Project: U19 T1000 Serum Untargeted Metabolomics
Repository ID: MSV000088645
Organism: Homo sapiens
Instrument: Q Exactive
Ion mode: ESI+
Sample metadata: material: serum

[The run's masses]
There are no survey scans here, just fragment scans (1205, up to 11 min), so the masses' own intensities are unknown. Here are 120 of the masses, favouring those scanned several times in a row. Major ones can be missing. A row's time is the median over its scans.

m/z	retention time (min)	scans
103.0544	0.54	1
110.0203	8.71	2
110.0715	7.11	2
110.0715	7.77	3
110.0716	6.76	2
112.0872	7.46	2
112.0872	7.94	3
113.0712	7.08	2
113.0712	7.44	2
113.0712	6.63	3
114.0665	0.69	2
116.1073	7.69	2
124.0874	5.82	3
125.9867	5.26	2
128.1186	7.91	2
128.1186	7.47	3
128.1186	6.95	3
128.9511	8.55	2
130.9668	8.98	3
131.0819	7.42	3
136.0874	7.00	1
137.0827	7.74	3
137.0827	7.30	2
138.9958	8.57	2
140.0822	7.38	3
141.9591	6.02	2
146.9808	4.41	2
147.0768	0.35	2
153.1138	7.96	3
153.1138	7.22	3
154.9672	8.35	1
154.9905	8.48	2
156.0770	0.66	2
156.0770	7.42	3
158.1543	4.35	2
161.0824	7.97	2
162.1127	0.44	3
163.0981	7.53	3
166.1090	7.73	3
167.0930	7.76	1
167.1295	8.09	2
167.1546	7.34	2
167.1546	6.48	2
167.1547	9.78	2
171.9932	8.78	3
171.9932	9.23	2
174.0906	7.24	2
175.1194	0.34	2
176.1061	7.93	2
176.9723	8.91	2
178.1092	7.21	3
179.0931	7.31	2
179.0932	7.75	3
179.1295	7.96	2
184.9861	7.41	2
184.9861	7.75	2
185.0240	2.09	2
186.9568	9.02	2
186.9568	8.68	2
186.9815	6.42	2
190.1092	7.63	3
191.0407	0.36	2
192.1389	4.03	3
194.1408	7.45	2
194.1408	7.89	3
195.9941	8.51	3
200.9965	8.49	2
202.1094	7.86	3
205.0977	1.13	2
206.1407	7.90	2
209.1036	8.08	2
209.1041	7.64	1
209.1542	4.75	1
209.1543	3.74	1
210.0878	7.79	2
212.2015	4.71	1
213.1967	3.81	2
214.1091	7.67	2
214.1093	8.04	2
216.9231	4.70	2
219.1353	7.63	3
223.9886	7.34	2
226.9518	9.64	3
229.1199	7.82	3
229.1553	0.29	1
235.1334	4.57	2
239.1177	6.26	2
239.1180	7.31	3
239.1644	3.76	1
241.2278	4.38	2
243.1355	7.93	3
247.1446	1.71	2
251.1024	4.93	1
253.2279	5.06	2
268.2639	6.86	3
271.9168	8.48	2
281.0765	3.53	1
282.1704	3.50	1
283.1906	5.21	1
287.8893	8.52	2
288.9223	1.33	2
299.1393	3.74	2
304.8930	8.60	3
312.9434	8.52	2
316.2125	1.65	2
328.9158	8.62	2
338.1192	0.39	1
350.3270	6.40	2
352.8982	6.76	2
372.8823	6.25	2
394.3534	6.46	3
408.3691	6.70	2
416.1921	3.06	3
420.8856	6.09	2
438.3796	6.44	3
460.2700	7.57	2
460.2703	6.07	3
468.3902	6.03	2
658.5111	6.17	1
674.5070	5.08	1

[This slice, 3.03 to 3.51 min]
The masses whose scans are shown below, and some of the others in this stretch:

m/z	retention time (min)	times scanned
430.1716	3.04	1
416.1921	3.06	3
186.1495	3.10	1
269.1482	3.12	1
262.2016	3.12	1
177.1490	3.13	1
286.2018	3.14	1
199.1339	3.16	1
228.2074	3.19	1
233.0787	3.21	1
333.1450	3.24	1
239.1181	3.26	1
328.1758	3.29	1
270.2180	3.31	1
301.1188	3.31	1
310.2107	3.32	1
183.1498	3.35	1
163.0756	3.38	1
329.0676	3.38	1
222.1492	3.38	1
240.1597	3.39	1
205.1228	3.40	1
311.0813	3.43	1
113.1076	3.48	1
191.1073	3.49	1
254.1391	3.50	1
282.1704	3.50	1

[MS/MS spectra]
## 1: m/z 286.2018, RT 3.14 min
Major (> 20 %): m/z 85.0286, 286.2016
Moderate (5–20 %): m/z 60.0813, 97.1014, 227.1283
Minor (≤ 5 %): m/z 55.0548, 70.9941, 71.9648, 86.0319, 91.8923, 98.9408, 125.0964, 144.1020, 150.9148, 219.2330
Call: Ion formula C15H28NO4+; adduct and structure open. Likely class: Fatty Acyls.
Assigned peaks:
286.2016 C15H28NO4+ (precursor)
227.1283 C12H19O4+ loss of C3H9N
97.1014 C7H13+ loss of C8H15NO4
85.0286 C4H5O2+
60.0813 C3H10N+

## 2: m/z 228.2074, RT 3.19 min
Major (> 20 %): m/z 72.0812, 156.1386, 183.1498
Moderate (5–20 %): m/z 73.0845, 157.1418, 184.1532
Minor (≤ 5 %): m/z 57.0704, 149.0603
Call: Ion formula C12H26N3O+; adduct and structure open.
Assigned peaks:
183.1498 C10H19N2O+ loss of C2H7N
156.1386 C9H18NO+ loss of C3H8N2
72.0812 C4H10N+ loss of C8H16N2O

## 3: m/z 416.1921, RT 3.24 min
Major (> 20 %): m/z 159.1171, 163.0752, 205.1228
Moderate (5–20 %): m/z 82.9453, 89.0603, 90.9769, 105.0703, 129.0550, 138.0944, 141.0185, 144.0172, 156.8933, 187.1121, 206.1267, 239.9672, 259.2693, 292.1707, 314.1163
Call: C19H30NO9+; most likely C19H26O9 as [M+NH4]+. No structure assigned.
Assigned peaks:
205.1228 C13H17O2+
187.1121 C13H15O+
163.0752 C10H11O2+
159.1171 C12H15+
141.0185 C6H5O4+
129.0550 C6H9O3+
105.0703 C8H9+
89.0603 C4H9O2+

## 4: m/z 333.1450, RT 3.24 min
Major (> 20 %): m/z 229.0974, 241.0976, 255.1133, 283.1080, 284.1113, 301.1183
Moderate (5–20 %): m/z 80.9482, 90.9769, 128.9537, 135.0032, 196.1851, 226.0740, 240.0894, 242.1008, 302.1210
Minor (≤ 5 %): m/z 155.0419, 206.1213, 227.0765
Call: C17H21N2O5+; most likely C17H20N2O5 as [M+H]+. No structure assigned.
Assigned peaks:
301.1183 C16H17N2O4+ loss of CH4O
283.1080 C16H15N2O3+
255.1133 C15H15N2O2+ loss of C2H6O3
241.0976 C14H13N2O2+ loss of C3H8O3
229.0974 C13H13N2O2+ loss of C4H8O3
226.0740 C13H10N2O2+•
135.0032 C2H3N2O5+ loss of C15H18

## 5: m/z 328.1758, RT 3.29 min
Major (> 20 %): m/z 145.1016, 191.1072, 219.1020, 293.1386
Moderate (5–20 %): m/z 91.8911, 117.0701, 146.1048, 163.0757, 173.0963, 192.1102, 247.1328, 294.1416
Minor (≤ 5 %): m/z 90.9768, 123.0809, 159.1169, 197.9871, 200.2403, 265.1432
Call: C16H26NO6+; most likely C16H22O6 as [M+NH4]+. No structure assigned.
Assigned peaks:
293.1386 C16H21O5+ loss of H2O + NH3
265.1432 C15H21O4+ loss of CH5NO2
247.1328 C15H19O3+
219.1020 C13H15O3+
191.1072 C12H15O2+ loss of C4H11NO4
173.0963 C12H13O+
163.0757 C10H11O2+ loss of C6H15NO4
145.1016 C11H13+ loss of C5H13NO6
117.0701 C9H9+

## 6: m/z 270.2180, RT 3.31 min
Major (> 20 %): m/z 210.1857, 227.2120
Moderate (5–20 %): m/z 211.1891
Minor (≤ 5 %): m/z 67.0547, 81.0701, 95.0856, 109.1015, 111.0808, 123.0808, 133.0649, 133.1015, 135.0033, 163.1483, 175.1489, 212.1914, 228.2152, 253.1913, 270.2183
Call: C14H28N3O2+; most likely C14H27N3O2 as [M+H]+. No structure assigned.
Assigned peaks:
270.2183 C14H28N3O2+ (precursor)
227.2120 C13H27N2O+ loss of HNCO
210.1857 C13H24NO+ loss of CH4N2O

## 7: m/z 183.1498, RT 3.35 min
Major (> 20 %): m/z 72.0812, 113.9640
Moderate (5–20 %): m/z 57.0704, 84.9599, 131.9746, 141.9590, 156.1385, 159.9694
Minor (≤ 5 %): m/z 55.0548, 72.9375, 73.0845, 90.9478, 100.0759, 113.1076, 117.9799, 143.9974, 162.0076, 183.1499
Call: C10H19N2O+; most likely C10H18N2O as [M+H]+. No structure assigned.
Assigned peaks:
183.1499 C10H19N2O+ (precursor)
156.1385 C9H18NO+ loss of HCN
72.0812 C4H10N+ loss of C6H9NO
57.0704 C4H9+ loss of C6H10N2O

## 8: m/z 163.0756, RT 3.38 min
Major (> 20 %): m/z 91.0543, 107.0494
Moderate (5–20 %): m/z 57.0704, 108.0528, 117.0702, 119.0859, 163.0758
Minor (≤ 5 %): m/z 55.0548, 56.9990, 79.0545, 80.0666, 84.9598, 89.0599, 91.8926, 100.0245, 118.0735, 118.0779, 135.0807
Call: Ion formula C10H11O2+; adduct and structure open. May be an in-source fragment.
Assigned peaks:
163.0758 C10H11O2+ (precursor)
119.0859 C9H11+ loss of CO2
117.0702 C9H9+ loss of CH2O2
107.0494 C7H7O+ loss of C3H4O
91.0543 C7H7+ loss of C3H4O2

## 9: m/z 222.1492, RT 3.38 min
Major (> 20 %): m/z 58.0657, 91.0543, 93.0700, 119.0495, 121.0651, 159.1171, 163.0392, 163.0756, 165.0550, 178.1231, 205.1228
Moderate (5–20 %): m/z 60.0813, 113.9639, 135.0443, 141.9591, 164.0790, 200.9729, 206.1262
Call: Ion formula C13H20NO2+; adduct and structure open.
Assigned peaks:
205.1228 C13H17O2+ loss of NH3
178.1231 C11H16NO+ loss of C2H4O
163.0756 C10H11O2+ loss of C3H9N
159.1171 C12H15+ loss of CH5NO2
135.0443 C8H7O2+ loss of C5H13N
121.0651 C8H9O+ loss of C5H11NO
119.0495 C8H7O+ loss of C5H13NO
93.0700 C7H9+ loss of C6H11NO2
91.0543 C7H7+ loss of C6H13NO2
60.0813 C3H10N+ loss of C10H10O2
58.0657 C3H8N+ loss of C10H12O2

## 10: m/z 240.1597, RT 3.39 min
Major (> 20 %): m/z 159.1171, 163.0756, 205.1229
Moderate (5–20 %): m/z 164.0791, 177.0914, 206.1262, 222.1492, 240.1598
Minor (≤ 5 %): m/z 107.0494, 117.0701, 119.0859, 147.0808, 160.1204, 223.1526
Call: [M+NH4]+ of C13H18O3, probably 2-Hydroxyibuprofen, CC(C(=O)O)c1ccc(CC(C)(C)O)cc1. Likely class: Phenylpropanoic acids.
Assigned peaks:
240.1598 C13H22NO3+ (precursor)
222.1492 C13H20NO2+ loss of H2O
205.1229 C13H17O2+ loss of H2O + NH3
177.0914 C11H13O2+
163.0756 C10H11O2+ from *Cc1ccc(C(C)C(=O)O)cc1
159.1171 C12H15+
Candidates for C13H18O3 [M+NH4]+, with the chance of each:
2-Hydroxyibuprofen, CC(C(=O)O)c1ccc(CC(C)(C)O)cc1 0.82
not listed 0.18

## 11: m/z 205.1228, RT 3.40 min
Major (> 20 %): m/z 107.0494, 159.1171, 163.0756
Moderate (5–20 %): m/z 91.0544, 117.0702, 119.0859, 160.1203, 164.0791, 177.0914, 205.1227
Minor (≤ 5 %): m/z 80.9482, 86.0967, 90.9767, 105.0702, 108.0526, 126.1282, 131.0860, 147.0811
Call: Elutes with scan 10, and together they fit one molecule, C13H18O3, as [M+NH4]+ there and [M+H-H2O]+ here. That would make the ion C13H17O2+.
Assigned peaks:
205.1227 C13H17O2+ (precursor)
177.0914 C11H13O2+ loss of C2H4
163.0756 C10H11O2+ loss of C3H6
159.1171 C12H15+ loss of CH2O2
119.0859 C9H11+ loss of C4H6O2
117.0702 C9H9+ loss of C4H8O2
107.0494 C7H7O+ loss of C6H10O
91.0544 C7H7+ loss of C6H10O2

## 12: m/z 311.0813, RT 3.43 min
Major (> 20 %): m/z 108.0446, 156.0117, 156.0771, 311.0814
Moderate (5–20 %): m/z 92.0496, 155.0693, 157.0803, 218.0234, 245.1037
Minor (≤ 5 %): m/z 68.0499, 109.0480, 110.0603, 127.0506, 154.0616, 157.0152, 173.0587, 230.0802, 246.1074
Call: [M+H]+, C12H14N4O4S, COc1cc(NS(=O)(=O)c2ccc(N)cc2)nc(OC)n1, Sulfadimethoxine [level 2] Alternative with the same formula: Sulfadoxine (COc1ncnc(NS(=O)(=O)c2ccc(N)cc2)c1OC). Belongs to Benzenoids > Benzene and substituted derivatives.
Assigned peaks:
311.0814 C12H15N4O4S+ (precursor)
245.1037 C12H13N4O2+ loss of H2O2S
218.0234 C6H8N3O4S+ loss of C6H7N
156.0771 C6H10N3O2+ loss of C6H5NO2S
156.0117 C6H6NO2S+ loss of C6H9N3O2
154.0616 C6H8N3O2+ loss of C6H7NO2S
127.0506 C5H7N2O2+ loss of C7H8N2O2S
110.0603 C6H8NO+
108.0446 C6H6NO+
92.0496 C6H6N+

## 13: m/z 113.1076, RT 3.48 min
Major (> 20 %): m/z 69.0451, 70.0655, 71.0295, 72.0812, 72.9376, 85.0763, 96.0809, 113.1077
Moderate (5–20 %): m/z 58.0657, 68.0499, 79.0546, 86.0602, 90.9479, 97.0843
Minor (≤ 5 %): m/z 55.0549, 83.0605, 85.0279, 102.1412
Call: Ion formula C6H13N2+; adduct and structure open.
Assigned peaks:
113.1077 C6H13N2+ (precursor)
96.0809 C6H10N+ loss of NH3
85.0763 C4H9N2+ loss of C2H4
72.0812 C4H10N+ loss of C2H3N
70.0655 C4H8N+ loss of C2H5N
69.0451 C3H5N2+ loss of C3H8
68.0499 C4H6N+ loss of C2H7N
58.0657 C3H8N+ loss of C3H5N
55.0549 C4H7+ loss of C2H6N2

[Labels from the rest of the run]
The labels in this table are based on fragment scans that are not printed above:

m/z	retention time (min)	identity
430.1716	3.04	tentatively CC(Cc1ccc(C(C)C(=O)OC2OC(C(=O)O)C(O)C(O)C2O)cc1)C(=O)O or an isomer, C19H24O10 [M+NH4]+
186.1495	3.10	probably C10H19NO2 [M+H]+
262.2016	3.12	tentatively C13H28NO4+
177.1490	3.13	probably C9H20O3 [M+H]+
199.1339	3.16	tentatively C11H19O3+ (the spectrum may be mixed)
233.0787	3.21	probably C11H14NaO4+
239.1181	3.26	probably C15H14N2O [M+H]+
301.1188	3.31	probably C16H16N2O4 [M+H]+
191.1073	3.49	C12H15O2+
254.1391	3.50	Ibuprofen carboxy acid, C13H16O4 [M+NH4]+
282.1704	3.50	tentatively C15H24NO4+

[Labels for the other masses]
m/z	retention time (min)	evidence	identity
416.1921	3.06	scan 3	probably C19H26O9 [M+NH4]+
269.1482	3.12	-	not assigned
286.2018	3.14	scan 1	C15H28NO4+
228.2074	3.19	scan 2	C12H26N3O+
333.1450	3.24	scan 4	probably C17H20N2O5 [M+H]+
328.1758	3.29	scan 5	probably C16H22O6 [M+NH4]+
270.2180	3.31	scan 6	probably C14H27N3O2 [M+H]+
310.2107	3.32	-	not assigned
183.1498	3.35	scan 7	probably C10H18N2O [M+H]+
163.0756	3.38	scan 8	C10H11O2+
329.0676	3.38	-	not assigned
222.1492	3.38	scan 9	C13H20NO2+
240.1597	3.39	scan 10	likely 2-Hydroxyibuprofen, C13H18O3 [M+NH4]+
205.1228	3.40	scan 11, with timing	probably [M+H-H2O]+ of the molecule that gives 240.1597 (likely 2-Hydroxyibuprofen)
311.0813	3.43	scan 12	putatively Sulfadimethoxine or an isomer, C12H14N4O4S [M+H]+, often an added standard
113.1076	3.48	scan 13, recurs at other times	C6H13N2+ (perhaps background, or a peak's tail)

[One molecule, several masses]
- At 3.39 min, 2 masses probably come from one molecule, likely 2-Hydroxyibuprofen (C13H18O3): 240.1597 [M+NH4]+ and 205.1228 [M+H-H2O]+.